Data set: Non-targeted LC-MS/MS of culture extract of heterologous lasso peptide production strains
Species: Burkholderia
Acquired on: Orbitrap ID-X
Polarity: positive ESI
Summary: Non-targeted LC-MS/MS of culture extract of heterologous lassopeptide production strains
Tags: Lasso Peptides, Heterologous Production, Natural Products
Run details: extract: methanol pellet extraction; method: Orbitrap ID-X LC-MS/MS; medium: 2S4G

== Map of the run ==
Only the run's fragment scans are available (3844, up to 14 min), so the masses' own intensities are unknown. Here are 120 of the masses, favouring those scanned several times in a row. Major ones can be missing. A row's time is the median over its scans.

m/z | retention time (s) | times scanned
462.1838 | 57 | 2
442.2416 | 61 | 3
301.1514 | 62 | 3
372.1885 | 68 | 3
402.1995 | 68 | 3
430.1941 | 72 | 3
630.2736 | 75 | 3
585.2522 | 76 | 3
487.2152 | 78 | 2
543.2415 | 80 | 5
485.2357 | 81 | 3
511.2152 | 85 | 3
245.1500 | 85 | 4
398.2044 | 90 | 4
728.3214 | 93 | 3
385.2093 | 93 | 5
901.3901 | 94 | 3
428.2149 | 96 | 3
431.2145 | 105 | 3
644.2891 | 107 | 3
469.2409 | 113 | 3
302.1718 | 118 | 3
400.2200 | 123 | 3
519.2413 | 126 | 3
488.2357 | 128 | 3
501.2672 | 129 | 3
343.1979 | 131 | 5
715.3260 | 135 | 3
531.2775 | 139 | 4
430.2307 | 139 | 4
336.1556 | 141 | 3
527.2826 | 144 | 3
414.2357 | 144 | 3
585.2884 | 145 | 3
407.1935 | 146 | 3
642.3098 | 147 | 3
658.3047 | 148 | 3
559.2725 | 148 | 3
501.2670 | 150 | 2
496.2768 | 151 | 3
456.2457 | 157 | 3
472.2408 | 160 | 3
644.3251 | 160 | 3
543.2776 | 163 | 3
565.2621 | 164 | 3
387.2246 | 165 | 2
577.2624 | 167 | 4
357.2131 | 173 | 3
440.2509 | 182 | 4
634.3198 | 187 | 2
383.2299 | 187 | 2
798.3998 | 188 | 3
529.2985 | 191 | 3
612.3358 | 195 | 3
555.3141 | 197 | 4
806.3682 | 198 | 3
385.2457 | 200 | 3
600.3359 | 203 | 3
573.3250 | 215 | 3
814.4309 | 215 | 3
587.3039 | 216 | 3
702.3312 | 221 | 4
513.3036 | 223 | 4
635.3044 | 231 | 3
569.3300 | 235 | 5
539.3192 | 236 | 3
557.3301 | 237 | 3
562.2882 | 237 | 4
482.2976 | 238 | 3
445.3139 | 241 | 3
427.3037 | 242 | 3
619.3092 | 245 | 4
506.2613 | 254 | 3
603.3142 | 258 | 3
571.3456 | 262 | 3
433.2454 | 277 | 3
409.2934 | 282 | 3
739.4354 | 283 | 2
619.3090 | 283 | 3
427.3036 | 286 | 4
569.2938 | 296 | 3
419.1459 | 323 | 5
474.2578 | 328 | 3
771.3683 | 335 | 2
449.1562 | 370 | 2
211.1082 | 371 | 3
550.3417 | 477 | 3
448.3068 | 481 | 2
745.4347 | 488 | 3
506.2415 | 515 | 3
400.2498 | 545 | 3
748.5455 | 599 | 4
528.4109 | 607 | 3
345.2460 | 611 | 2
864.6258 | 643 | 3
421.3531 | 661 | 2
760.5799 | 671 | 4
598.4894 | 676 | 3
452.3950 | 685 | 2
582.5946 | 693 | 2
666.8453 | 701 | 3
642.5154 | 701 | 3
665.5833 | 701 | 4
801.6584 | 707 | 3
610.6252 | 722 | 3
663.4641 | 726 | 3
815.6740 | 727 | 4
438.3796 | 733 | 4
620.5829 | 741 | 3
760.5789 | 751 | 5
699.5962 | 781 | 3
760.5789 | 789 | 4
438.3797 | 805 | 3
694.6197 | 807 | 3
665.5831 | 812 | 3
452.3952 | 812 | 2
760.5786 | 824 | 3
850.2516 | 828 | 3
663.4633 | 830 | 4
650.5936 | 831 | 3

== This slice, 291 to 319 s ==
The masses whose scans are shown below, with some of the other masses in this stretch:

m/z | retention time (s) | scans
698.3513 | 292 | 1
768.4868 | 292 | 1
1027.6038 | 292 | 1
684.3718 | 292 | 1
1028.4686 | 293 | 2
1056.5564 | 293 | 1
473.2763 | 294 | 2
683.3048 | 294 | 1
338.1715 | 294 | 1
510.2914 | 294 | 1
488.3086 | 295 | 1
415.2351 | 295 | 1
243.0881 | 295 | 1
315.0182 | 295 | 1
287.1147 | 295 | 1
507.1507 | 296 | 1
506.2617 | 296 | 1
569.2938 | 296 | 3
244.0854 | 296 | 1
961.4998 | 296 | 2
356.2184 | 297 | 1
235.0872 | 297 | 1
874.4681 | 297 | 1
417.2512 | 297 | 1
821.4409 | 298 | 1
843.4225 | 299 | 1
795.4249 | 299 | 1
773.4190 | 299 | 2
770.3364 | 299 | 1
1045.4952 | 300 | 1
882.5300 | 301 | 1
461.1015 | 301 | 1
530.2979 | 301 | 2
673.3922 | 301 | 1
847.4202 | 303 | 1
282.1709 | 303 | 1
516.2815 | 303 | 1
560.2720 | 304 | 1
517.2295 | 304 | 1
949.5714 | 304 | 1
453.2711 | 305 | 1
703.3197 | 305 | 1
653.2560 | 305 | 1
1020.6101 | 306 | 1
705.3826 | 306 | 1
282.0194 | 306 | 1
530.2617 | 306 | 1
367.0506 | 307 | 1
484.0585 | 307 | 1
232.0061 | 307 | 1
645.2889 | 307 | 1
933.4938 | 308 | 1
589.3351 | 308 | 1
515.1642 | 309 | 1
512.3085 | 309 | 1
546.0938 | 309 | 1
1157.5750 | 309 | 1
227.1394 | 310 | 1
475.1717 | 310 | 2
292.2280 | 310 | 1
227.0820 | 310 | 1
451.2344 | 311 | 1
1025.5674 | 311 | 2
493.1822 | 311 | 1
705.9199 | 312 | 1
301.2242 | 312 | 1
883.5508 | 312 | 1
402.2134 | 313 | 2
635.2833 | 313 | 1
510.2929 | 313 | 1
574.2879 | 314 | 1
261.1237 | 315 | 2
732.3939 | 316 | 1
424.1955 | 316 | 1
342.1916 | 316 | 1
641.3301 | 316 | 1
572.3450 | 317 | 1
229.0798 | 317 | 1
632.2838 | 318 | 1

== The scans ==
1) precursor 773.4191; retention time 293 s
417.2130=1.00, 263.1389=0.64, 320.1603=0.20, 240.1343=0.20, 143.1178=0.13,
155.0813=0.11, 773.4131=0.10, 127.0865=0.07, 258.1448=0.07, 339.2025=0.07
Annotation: C37H57N8O10+; most likely C37H56N8O10 as [M+H]+. No structure assigned. Class: Carboxylic acids and derivatives.
Peak assignments: m/z 127.0865 C6H11N2O+ | m/z 143.1178 C7H15N2O+ | m/z 155.0813 C7H11N2O2+ | m/z 240.1343 C11H18N3O3+ | m/z 258.1448 C11H20N3O4+ | m/z 263.1389 C14H19N2O3+ | m/z 320.1603 C16H22N3O4+ | m/z 773.4131 C37H57N8O10+ (precursor)

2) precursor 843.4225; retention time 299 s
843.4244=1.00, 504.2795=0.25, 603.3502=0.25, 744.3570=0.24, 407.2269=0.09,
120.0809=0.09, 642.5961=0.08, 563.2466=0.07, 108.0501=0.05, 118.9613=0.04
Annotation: Tentative composition C38H60N8NaO12+.
Candidates for C38H60N8O12 [M+Na]+, with the chance of each: CC(C)CC(NC(=O)C(NC(=O)C1CCCN1C(=O)C(CCC(=O)O)NC(=O)C1CCC(=O)N1)C(C)C)C(=O)NCC(=O)N1CCCC1C(=O)NC(C(=O)O)C(C)C (in silico), p=0.10 | not listed, p=0.90
Peak assignments: m/z 120.0809 C8H10N+ | m/z 843.4244 C38H60N8NaO12+ (precursor)

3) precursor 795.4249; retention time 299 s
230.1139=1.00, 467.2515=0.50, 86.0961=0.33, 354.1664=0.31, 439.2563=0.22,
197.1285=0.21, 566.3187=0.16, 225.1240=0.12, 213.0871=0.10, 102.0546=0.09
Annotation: C36H59N8O12+; most likely C36H58N8O12 as [M+H]+. No structure assigned.
Peak assignments: m/z 86.0961 C5H12N+ | m/z 102.0546 C4H8NO2+ | m/z 197.1285 C10H17N2O2+ | m/z 213.0871 C9H13N2O4+ | m/z 225.1240 C11H17N2O3+ | m/z 230.1139 C9H16N3O4+

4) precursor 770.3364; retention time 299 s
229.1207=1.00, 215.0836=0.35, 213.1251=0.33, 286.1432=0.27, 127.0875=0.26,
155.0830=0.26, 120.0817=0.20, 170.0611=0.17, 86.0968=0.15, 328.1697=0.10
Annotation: Fragments with one fitting formula: 86.0968 C5H12N+. No formula scored well. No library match.

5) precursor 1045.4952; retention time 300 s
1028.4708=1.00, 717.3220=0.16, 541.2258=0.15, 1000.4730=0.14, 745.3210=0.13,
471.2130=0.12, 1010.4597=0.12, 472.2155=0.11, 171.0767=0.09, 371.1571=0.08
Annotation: Mass differences fit H2O + NH3 to 1010.4597, CH3NO to 1000.4730. Fragments with one fitting formula: 171.0767 C7H11N2O3+. No formula scored well. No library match.

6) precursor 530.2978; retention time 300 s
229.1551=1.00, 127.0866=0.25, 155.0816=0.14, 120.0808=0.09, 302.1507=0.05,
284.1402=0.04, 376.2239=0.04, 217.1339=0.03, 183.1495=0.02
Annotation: C27H40N5O6+; most likely C27H39N5O6 as [M+H]+. No structure assigned.
Candidates for C27H39N5O6 [M+H]+, with the chance of each: CCC(C)C(NC(=O)C1CCCN1C(=O)C(Cc1ccccc1)NC(=O)C1CCCN1C(=O)CN)C(=O)O, p=0.49 | CC(C)CC(NC(=O)C1CCCN1C(=O)C(Cc1ccccc1)NC(=O)C1CCCN1C(=O)CN)C(=O)O, p=0.21 | not listed, p=0.30
Peak assignments: m/z 120.0808 C8H10N+ | m/z 127.0866 C6H11N2O+ | m/z 155.0816 C7H11N2O2+ | m/z 229.1551 C11H21N2O3+ | m/z 284.1402 C16H18N3O2+ | m/z 302.1507 C16H20N3O3+

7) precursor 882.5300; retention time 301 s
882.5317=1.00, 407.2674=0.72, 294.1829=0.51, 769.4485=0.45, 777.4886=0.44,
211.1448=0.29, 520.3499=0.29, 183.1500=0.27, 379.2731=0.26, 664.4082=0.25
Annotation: No formula scored well. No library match.

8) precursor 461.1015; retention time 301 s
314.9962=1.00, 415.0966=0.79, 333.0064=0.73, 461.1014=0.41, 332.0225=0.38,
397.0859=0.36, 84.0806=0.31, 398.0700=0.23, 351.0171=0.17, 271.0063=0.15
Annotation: Mass differences fit CH2O2 to 415.0966, CH2O2 + H2O to 397.0859. Formula candidates: C21H21N2O8S+ 0.56. Top candidate: [M+H]+ of C21H20N2O8S. Assuming C21H21N2O8S+: fragments: 415.0966 C20H19N2O6S+, 398.0700 C20H16NO6S+, 397.0859 C20H17N2O5S+, 351.0171 C15H11O8S+, 333.0064 C15H9O7S+, 332.0225 C15H10NO6S+, 84.0806 C5H10N+. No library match.

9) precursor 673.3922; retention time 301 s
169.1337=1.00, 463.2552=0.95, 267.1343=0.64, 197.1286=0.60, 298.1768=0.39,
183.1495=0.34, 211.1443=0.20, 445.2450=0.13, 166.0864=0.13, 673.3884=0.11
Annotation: C34H53N6O8+; most likely C34H52N6O8 as [M+H]+. No structure assigned. Class: Polypeptides.
Peak assignments: m/z 166.0864 C9H12NO2+ | m/z 169.1337 C9H17N2O+ | m/z 183.1495 C10H19N2O+ | m/z 197.1286 C10H17N2O2+ | m/z 211.1443 C11H19N2O2+ | m/z 298.1768 C14H24N3O4+ | m/z 445.2450 C23H33N4O5+ | m/z 463.2552 C23H35N4O6+ | m/z 673.3884 C34H53N6O8+ (precursor)

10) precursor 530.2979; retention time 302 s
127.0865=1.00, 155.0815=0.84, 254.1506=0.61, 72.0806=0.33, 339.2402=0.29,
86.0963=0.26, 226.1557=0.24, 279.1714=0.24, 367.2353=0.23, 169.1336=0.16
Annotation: C27H40N5O6+; most likely C27H39N5O6 as [M+H]+. No structure assigned.
Peak assignments: m/z 72.0806 C4H10N+ | m/z 86.0963 C5H12N+ | m/z 127.0865 C6H11N2O+ | m/z 155.0815 C7H11N2O2+ | m/z 169.1336 C9H17N2O+ | m/z 226.1557 C11H20N3O2+ | m/z 254.1506 C12H20N3O3+ | m/z 279.1714 C15H23N2O3+

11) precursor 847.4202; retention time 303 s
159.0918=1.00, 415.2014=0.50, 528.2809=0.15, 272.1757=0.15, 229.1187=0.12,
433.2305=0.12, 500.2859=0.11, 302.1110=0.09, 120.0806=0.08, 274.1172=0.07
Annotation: Fragments with one fitting formula: 159.0918 C10H11N2+, 120.0806 C8H10N+. No formula scored well. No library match.

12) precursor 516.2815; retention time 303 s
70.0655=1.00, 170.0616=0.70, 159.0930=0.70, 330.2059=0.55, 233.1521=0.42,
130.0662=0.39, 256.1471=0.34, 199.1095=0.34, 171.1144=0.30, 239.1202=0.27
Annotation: Tentative composition C26H38N5O6+.
Peak assignments: m/z 70.0655 C4H8N+ | m/z 199.1095 C12H13N3+• | m/z 233.1521 C13H19N3O+• | m/z 330.2059 C20H28NO3+

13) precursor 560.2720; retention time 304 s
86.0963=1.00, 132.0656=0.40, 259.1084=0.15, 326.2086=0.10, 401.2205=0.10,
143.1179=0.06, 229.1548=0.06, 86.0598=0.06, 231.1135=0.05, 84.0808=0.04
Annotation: Fragments with one fitting formula: 143.1179 C7H15N2O+, 132.0656 C5H10NO3+, 86.0963 C5H12N+, 86.0598 C4H8NO+. Formula candidates: C27H38N5O8+ 0.11. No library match.

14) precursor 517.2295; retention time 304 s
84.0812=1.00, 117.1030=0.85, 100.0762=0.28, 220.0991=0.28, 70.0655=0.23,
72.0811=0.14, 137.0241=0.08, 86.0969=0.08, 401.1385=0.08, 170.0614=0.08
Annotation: C25H33N4O8+; most likely C25H32N4O8 as [M+H]+. No structure assigned. Class: Carboxylic acids and derivatives.
Candidates for C25H32N4O8 [M+H]+, with the chance of each: CC(=O)NCCCNC(=O)C(CCCCNC(=O)c1cccc(O)c1O)NC(=O)c1cccc(O)c1O (in silico), p=0.05 | O=CNCCCCNC(=O)C(CCCCNC(=O)c1cccc(O)c1O)NC(=O)c1cccc(O)c1O (in silico), p=0.05 | not listed, p=0.90
Peak assignments: m/z 70.0655 C4H8N+ | m/z 72.0811 C4H10N+ | m/z 84.0812 C5H10N+ | m/z 86.0969 C5H12N+ | m/z 100.0762 C5H10NO+ | m/z 117.1030 C5H13N2O+ | m/z 137.0241 C7H5O3+ | m/z 220.0991 C15H12N2+•

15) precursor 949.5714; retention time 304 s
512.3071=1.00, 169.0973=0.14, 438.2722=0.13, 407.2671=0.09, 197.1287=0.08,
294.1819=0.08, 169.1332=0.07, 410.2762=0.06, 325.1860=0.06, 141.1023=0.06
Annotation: Fragments with one fitting formula: 169.0973 C8H13N2O2+, 141.1023 C7H13N2O+. No formula scored well. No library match.

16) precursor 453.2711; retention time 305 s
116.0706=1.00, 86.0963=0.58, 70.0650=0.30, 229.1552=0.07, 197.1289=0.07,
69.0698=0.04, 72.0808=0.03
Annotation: The ion is C22H37N4O6+.
Peak assignments: m/z 70.0650 C4H8N+ | m/z 86.0963 C5H12N+ | m/z 116.0706 C5H10NO2+ | m/z 197.1289 C10H17N2O2+ | m/z 229.1552 C11H21N2O3+

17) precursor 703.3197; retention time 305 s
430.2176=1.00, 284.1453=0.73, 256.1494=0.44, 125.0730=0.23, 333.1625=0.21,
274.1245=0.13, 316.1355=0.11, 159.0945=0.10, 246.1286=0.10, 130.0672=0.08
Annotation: [M+H]+ of C35H42N8O8; a weak lead is NC(=O)CCC(NC(=O)C(Cc1c[nH]c2ccccc12)NC(=O)C1CCCN1C(=O)C(Cc1c[nH]c2ccccc12)NC(=O)C(N)CO)C(=O)O or something close to it. Class: Polypeptides. A better scan would help confirm this.
Peak assignments: m/z 246.1286 C18H16N+ | m/z 256.1494 C8H22N3O6+ | m/z 274.1245 C7H20N3O8+ | m/z 284.1453 C9H22N3O7+ | m/z 316.1355 C10H18N7O5+

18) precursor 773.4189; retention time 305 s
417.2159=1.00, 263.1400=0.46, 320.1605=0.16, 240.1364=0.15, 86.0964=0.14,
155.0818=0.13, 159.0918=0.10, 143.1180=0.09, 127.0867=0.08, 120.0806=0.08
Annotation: C37H57N8O10+; most likely C37H56N8O10 as [M+H]+. No structure assigned. Class: Carboxylic acids and derivatives.
Peak assignments: m/z 86.0964 C5H12N+ | m/z 120.0806 C8H10N+ | m/z 127.0867 C6H11N2O+ | m/z 143.1180 C7H15N2O+ | m/z 155.0818 C7H11N2O2+ | m/z 159.0918 C10H11N2+ | m/z 263.1400 C14H19N2O3+ | m/z 320.1605 C16H22N3O4+

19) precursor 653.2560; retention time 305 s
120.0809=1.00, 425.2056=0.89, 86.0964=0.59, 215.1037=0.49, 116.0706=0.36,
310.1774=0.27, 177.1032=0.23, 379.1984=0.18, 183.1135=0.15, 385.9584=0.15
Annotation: Fragments with one fitting formula: 120.0809 C8H10N+, 116.0706 C5H10NO2+, 86.0964 C5H12N+. No formula scored well. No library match.

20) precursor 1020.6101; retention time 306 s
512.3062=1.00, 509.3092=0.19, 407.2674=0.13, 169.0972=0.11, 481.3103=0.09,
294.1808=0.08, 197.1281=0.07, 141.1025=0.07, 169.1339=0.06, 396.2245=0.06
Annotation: Fragments with one fitting formula: 169.1339 C9H17N2O+, 169.0972 C8H13N2O2+, 141.1025 C7H13N2O+. No formula scored well. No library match.

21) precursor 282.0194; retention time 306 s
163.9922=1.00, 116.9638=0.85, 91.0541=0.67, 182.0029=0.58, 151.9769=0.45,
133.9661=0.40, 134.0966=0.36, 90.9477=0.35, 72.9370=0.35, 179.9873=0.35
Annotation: Fragments with one fitting formula: 91.0541 C7H7+. No formula scored well. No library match.

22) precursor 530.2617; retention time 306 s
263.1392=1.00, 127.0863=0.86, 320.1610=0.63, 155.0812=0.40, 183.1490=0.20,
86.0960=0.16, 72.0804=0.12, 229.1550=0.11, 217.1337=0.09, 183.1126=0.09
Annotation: Tentative composition C26H36N5O7+.
Peak assignments: m/z 72.0804 C4H10N+ | m/z 86.0960 C5H12N+ | m/z 127.0863 C6H11N2O+ | m/z 155.0812 C7H11N2O2+ | m/z 183.1126 C9H15N2O2+ | m/z 183.1490 C10H19N2O+ | m/z 217.1337 C13H17N2O+ | m/z 229.1550 C11H21N2O3+ | m/z 263.1392 C14H19N2O3+ | m/z 320.1610 C16H22N3O4+

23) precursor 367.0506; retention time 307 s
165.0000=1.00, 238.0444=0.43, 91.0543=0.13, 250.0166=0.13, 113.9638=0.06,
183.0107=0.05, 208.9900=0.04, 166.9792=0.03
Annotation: Fragments with one fitting formula: 91.0543 C7H7+. Formula candidates: C17H11N4O4S+ 0.32. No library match.

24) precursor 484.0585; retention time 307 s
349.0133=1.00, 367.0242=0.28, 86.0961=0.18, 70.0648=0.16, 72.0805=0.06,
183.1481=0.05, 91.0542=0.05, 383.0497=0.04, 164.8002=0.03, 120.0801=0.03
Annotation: Fragments with one fitting formula: 86.0961 C5H12N+, 72.0805 C4H10N+, 70.0648 C4H8N+. No formula scored well. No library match.

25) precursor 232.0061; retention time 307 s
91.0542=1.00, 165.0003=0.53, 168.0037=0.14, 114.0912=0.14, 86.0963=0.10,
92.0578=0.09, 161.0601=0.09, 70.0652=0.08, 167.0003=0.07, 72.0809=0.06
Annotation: No formula scored well. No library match.

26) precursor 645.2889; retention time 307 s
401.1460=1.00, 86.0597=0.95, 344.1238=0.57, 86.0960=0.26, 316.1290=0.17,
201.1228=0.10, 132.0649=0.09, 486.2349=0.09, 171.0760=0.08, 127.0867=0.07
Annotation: Fragments with one fitting formula: 171.0760 C7H11N2O3+, 132.0649 C5H10NO3+, 127.0867 C6H11N2O+, 86.0960 C5H12N+, 86.0597 C4H8NO+. No formula scored well. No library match.

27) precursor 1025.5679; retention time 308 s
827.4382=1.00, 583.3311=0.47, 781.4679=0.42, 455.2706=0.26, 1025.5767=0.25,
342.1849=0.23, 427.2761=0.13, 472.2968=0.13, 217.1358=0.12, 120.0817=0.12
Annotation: Tentative composition C50H77N10O13+.
Peak assignments: m/z 120.0817 C8H10N+ | m/z 1025.5767 C50H77N10O13+ (precursor)

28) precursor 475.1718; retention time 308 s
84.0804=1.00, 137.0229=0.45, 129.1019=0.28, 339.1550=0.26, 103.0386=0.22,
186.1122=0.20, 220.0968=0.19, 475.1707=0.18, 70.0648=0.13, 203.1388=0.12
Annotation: The ion is C23H27N2O9+. This ion alone may not settle the call.
Peak assignments: m/z 70.0648 C4H8N+ | m/z 84.0804 C5H10N+ | m/z 103.0386 C4H7O3+ | m/z 129.1019 C6H13N2O+ | m/z 137.0229 C7H5O3+ | m/z 186.1122 C9H16NO3+ | m/z 203.1388 C9H19N2O3+ | m/z 220.0968 C12H14NO3+ | m/z 339.1550 C16H23N2O6+ | m/z 475.1707 C23H27N2O9+ (precursor)

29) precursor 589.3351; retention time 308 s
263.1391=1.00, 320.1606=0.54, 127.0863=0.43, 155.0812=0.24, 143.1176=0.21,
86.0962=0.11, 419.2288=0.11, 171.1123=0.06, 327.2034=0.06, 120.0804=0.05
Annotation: Tentative composition C29H45N6O7+. This ion alone may not settle the call.
Peak assignments: m/z 86.0962 C5H12N+ | m/z 120.0804 C8H10N+ | m/z 127.0863 C6H11N2O+ | m/z 143.1176 C7H15N2O+ | m/z 155.0812 C7H11N2O2+ | m/z 171.1123 C8H15N2O2+ | m/z 263.1391 C14H19N2O3+ | m/z 320.1606 C16H22N3O4+ | m/z 327.2034 C15H27N4O4+ | m/z 419.2288 C21H31N4O5+

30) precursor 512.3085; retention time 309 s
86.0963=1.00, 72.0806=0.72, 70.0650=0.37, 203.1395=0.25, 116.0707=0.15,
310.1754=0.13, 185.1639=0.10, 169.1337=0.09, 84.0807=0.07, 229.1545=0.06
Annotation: Tentative composition C24H42N5O7+. A better scan would help confirm this.
Peak assignments: m/z 70.0650 C4H8N+ | m/z 72.0806 C4H10N+ | m/z 84.0807 C5H10N+ | m/z 86.0963 C5H12N+ | m/z 116.0707 C5H10NO2+ | m/z 169.1337 C9H17N2O+ | m/z 203.1395 C9H19N2O3+ | m/z 229.1545 C11H21N2O3+ | m/z 310.1754 C15H24N3O4+

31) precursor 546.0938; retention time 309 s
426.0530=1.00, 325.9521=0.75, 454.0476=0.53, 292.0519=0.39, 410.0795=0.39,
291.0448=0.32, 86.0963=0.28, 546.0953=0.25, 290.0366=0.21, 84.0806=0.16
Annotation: Fragments with one fitting formula: 86.0963 C5H12N+, 84.0806 C5H10N+. No formula scored well. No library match.

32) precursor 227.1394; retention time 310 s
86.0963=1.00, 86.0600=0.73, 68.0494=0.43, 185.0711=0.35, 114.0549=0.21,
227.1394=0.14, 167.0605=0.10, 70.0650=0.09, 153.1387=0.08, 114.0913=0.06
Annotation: Level 3: C11H18N2O3 | [M+H]+ | cyclo(L-Leu-L-4-Hyp) or isomer | CC(C)CC1NC(=O)C2CC(O)CN2C1=O. Compound class: Organic acids and derivatives > Carboxylic acids and derivatives.
Peak assignments: m/z 68.0494 C4H6N+ | m/z 70.0650 C4H8N+ | m/z 86.0600 C4H8NO+ | m/z 86.0963 C5H12N+ | m/z 114.0549 C5H8NO2+ | m/z 114.0913 C6H12NO+ | m/z 153.1387 C9H17N2+ | m/z 227.1394 C11H19N2O3+ (precursor)

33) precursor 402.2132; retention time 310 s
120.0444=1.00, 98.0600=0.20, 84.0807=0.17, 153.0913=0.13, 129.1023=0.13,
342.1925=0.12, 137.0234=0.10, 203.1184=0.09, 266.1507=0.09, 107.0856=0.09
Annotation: Tentative composition C19H32NO8+. A better scan would help confirm this.
Peak assignments: m/z 84.0807 C5H10N+ | m/z 98.0600 C5H8NO+ | m/z 107.0856 C8H11+ | m/z 120.0444 C7H6NO+ | m/z 137.0234 C7H5O3+ | m/z 153.0913 C9H13O2+ | m/z 342.1925 C17H28NO6+

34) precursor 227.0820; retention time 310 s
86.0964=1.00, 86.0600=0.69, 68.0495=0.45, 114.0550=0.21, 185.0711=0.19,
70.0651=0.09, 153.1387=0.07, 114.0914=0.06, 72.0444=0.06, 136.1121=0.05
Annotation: Tentative composition C13H11N2O2+. A better scan would help confirm this.

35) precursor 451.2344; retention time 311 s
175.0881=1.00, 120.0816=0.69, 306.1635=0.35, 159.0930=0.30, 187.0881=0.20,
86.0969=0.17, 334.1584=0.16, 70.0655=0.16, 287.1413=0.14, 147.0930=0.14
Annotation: The ion is C25H31N4O4+. A better scan would help confirm this.

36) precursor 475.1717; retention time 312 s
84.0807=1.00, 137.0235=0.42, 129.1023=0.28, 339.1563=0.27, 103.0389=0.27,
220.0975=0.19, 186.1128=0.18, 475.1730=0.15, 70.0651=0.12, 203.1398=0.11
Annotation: The ion is C23H27N2O9+. This ion alone may not settle the call.
Peak assignments: m/z 70.0651 C4H8N+ | m/z 84.0807 C5H10N+ | m/z 103.0389 C4H7O3+ | m/z 129.1023 C6H13N2O+ | m/z 137.0235 C7H5O3+ | m/z 186.1128 C9H16NO3+ | m/z 203.1398 C9H19N2O3+ | m/z 220.0975 C12H14NO3+ | m/z 339.1563 C16H23N2O6+ | m/z 475.1730 C23H27N2O9+ (precursor)

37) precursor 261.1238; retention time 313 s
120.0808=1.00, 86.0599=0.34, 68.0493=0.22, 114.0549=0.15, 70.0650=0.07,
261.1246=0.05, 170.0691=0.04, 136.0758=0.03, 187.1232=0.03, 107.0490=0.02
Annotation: C14H17N2O3+; most likely C14H16N2O3 as [M+H]+. No structure assigned.
Peak assignments: m/z 68.0493 C4H6N+ | m/z 70.0650 C4H8N+ | m/z 86.0599 C4H8NO+ | m/z 114.0549 C5H8NO2+ | m/z 120.0808 C8H10N+ | m/z 261.1246 C14H17N2O3+ (precursor)

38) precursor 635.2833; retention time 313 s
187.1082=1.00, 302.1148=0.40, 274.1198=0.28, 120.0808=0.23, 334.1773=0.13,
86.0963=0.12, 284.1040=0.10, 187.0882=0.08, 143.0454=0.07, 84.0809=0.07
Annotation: Fragments with one fitting formula: 143.0454 C5H7N2O3+, 120.0808 C8H10N+, 86.0963 C5H12N+, 84.0809 C5H10N+. No formula scored well. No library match.

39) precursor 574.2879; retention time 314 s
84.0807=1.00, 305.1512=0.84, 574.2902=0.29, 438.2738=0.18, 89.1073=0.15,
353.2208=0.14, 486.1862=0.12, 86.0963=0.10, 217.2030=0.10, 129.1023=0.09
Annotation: Tentative composition C28H40N5O8+.
Peak assignments: m/z 84.0807 C5H10N+ | m/z 86.0963 C5H12N+ | m/z 89.1073 C4H13N2+ | m/z 129.1023 C6H13N2O+ | m/z 217.2030 C10H25N4O+ | m/z 305.1512 C19H19N3O+• | m/z 438.2738 C26H36N3O3+ | m/z 486.1862 C24H28N3O8+ | m/z 574.2902 C28H40N5O8+ (precursor)

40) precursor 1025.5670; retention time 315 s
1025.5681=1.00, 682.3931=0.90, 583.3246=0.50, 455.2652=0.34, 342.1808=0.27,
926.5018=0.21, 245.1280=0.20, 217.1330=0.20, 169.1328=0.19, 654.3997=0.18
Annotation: Tentative composition C50H77N10O13+.
Peak assignments: m/z 169.1328 C9H17N2O+ | m/z 217.1330 C13H17N2O+ | m/z 245.1280 C14H17N2O2+ | m/z 342.1808 C19H24N3O3+ | m/z 1025.5681 C50H77N10O13+ (precursor)

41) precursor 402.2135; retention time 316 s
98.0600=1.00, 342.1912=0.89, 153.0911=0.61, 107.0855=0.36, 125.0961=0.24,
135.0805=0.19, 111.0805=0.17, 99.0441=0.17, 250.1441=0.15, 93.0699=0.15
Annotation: C19H32NO8+; most likely C19H31NO8 as [M+H]+. No structure assigned.
Peak assignments: m/z 93.0699 C7H9+ | m/z 98.0600 C5H8NO+ | m/z 99.0441 C5H7O2+ | m/z 107.0855 C8H11+ | m/z 111.0805 C7H11O+ | m/z 125.0961 C8H13O+ | m/z 135.0805 C9H11O+ | m/z 153.0911 C9H13O2+ | m/z 250.1441 C14H20NO3+ | m/z 342.1912 C17H28NO6+

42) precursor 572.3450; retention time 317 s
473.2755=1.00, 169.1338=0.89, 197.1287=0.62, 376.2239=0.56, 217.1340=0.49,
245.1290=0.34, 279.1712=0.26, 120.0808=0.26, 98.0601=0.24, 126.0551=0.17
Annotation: [M+H]+ of C30H45N5O6; a weak lead is CC(C)CC(NC(=O)C(Cc1ccccc1)NC(=O)C1CCCN1C(=O)C1CCCN1C(=O)C(N)C(C)C)C(=O)O or something close to it.
Peak assignments: m/z 98.0601 C5H8NO+ | m/z 120.0808 C8H10N+ | m/z 126.0551 C6H8NO2+ | m/z 169.1338 C9H17N2O+ | m/z 197.1287 C10H17N2O2+ | m/z 217.1340 C13H17N2O+ | m/z 245.1290 C14H17N2O2+ | m/z 279.1712 C15H23N2O3+ | m/z 376.2239 C20H30N3O4+ | m/z 473.2755 C25H37N4O5+

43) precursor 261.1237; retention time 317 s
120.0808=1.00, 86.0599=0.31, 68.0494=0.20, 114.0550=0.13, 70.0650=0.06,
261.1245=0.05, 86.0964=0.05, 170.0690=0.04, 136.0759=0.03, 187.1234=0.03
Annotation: C14H17N2O3+; most likely C14H16N2O3 as [M+H]+. No structure assigned. Class: Carboxylic acids and derivatives.
Peak assignments: m/z 68.0494 C4H6N+ | m/z 70.0650 C4H8N+ | m/z 86.0599 C4H8NO+ | m/z 86.0964 C5H12N+ | m/z 114.0550 C5H8NO2+ | m/z 120.0808 C8H10N+ | m/z 261.1245 C14H17N2O3+ (precursor)

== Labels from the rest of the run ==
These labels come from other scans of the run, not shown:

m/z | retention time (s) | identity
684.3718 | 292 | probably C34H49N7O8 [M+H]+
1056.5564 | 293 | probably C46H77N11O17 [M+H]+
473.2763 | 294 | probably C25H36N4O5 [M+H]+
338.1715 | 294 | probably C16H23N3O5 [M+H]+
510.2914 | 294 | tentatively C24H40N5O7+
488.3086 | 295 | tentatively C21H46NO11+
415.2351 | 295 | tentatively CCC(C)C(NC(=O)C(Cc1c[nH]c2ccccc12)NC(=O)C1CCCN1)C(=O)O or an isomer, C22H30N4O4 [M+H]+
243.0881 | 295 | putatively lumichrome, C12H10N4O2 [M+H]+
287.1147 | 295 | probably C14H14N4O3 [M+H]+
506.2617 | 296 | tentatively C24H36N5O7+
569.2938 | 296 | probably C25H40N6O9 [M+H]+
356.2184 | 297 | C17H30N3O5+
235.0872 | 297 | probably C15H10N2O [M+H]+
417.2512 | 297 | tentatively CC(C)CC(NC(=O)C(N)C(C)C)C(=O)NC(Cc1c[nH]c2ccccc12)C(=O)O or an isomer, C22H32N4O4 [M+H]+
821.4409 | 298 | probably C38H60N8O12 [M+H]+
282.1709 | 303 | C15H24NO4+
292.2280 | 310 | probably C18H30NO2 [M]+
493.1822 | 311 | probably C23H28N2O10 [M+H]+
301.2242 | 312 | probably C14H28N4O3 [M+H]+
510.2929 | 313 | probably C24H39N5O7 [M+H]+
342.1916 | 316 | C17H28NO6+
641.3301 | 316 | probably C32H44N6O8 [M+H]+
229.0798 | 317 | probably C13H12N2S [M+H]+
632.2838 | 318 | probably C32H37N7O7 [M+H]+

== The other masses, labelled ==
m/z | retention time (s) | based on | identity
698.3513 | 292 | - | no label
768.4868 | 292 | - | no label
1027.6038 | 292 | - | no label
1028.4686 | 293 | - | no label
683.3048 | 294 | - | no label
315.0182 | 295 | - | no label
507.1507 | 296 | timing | probably [2M+Na]+ of the molecule that gives 243.0881 (putatively lumichrome)
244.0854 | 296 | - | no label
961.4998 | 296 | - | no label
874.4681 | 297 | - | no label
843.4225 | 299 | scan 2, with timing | probably [M+Na]+ of the molecule that gives 821.4409 (C38H60N8O12)
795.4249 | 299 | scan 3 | probably C36H58N8O12 [M+H]+
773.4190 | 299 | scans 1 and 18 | probably C37H56N8O10 [M+H]+
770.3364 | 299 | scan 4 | no label
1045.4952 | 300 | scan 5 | no label
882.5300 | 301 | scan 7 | no label
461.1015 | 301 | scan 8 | no label
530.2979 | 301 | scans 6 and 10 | probably C27H39N5O6 [M+H]+
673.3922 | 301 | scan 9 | probably C34H52N6O8 [M+H]+
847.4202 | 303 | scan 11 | no label
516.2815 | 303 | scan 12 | tentatively C26H38N5O6+
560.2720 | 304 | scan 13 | no label
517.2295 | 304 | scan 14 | probably C25H32N4O8 [M+H]+
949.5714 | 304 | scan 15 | no label
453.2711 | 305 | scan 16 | C22H37N4O6+
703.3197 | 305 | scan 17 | tentatively NC(=O)CCC(NC(=O)C(Cc1c[nH]c2ccccc12)NC(=O)C1CCCN1C(=O)C(Cc1c[nH]c2ccccc12)NC(=O)C(N)CO)C(=O)O or an isomer, C35H42N8O8 [M+H]+
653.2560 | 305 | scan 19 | no label
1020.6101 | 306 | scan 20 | no label
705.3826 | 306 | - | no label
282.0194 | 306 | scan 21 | no label
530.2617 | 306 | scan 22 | tentatively C26H36N5O7+
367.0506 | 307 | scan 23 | no label
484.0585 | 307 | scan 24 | no label
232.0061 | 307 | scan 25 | no label
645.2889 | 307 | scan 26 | no label
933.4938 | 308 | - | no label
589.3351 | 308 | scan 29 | tentatively C29H45N6O7+
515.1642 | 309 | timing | probably [M+Na]+ of the molecule that gives 493.1822 (C23H28N2O10)
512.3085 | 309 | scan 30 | tentatively C24H42N5O7+
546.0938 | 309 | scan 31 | no label
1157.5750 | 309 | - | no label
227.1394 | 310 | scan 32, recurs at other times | tentatively cyclo(L-Leu-L-4-Hyp) or an isomer, C11H18N2O3 [M+H]+ (perhaps background, or a peak's tail)
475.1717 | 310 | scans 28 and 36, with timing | probably [M+H-H2O]+ of the molecule that gives 493.1822 (C23H28N2O10)
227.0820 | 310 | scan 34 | tentatively C13H11N2O2+
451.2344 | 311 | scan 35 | probably C25H31N4O4+
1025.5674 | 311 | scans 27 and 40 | tentatively C50H77N10O13+
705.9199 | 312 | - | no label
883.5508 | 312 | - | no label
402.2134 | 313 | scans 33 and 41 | probably C19H31NO8 [M+H]+
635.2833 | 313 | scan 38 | no label
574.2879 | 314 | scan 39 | tentatively C28H40N5O8+
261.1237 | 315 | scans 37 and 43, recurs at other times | probably C14H16N2O3 [M+H]+ (perhaps background, or a peak's tail)
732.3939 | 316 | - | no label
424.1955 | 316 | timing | probably [M+Na]+ of the molecule that gives 402.2134 (C19H31NO8)
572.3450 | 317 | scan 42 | tentatively CC(C)CC(NC(=O)C(Cc1ccccc1)NC(=O)C1CCCN1C(=O)C1CCCN1C(=O)C(N)C(C)C)C(=O)O or an isomer, C30H45N5O6 [M+H]+

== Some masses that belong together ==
- At 295 s, 2 masses probably come from one molecule, putatively lumichrome (C12H10N4O2): 243.0881 [M+H]+ and 507.1507 [2M+Na]+.
- At 298 s, 2 masses probably come from one molecule, C38H60N8O12: 821.4409 [M+H]+ and 843.4225 [M+Na]+.
- At 311 s, 3 masses probably come from one molecule, C23H28N2O10: 493.1822 [M+H]+, 515.1642 [M+Na]+ and 475.1717 [M+H-H2O]+.
- At 313 s, 2 masses probably come from one molecule, C19H31NO8: 402.2134 [M+H]+ and 424.1955 [M+Na]+.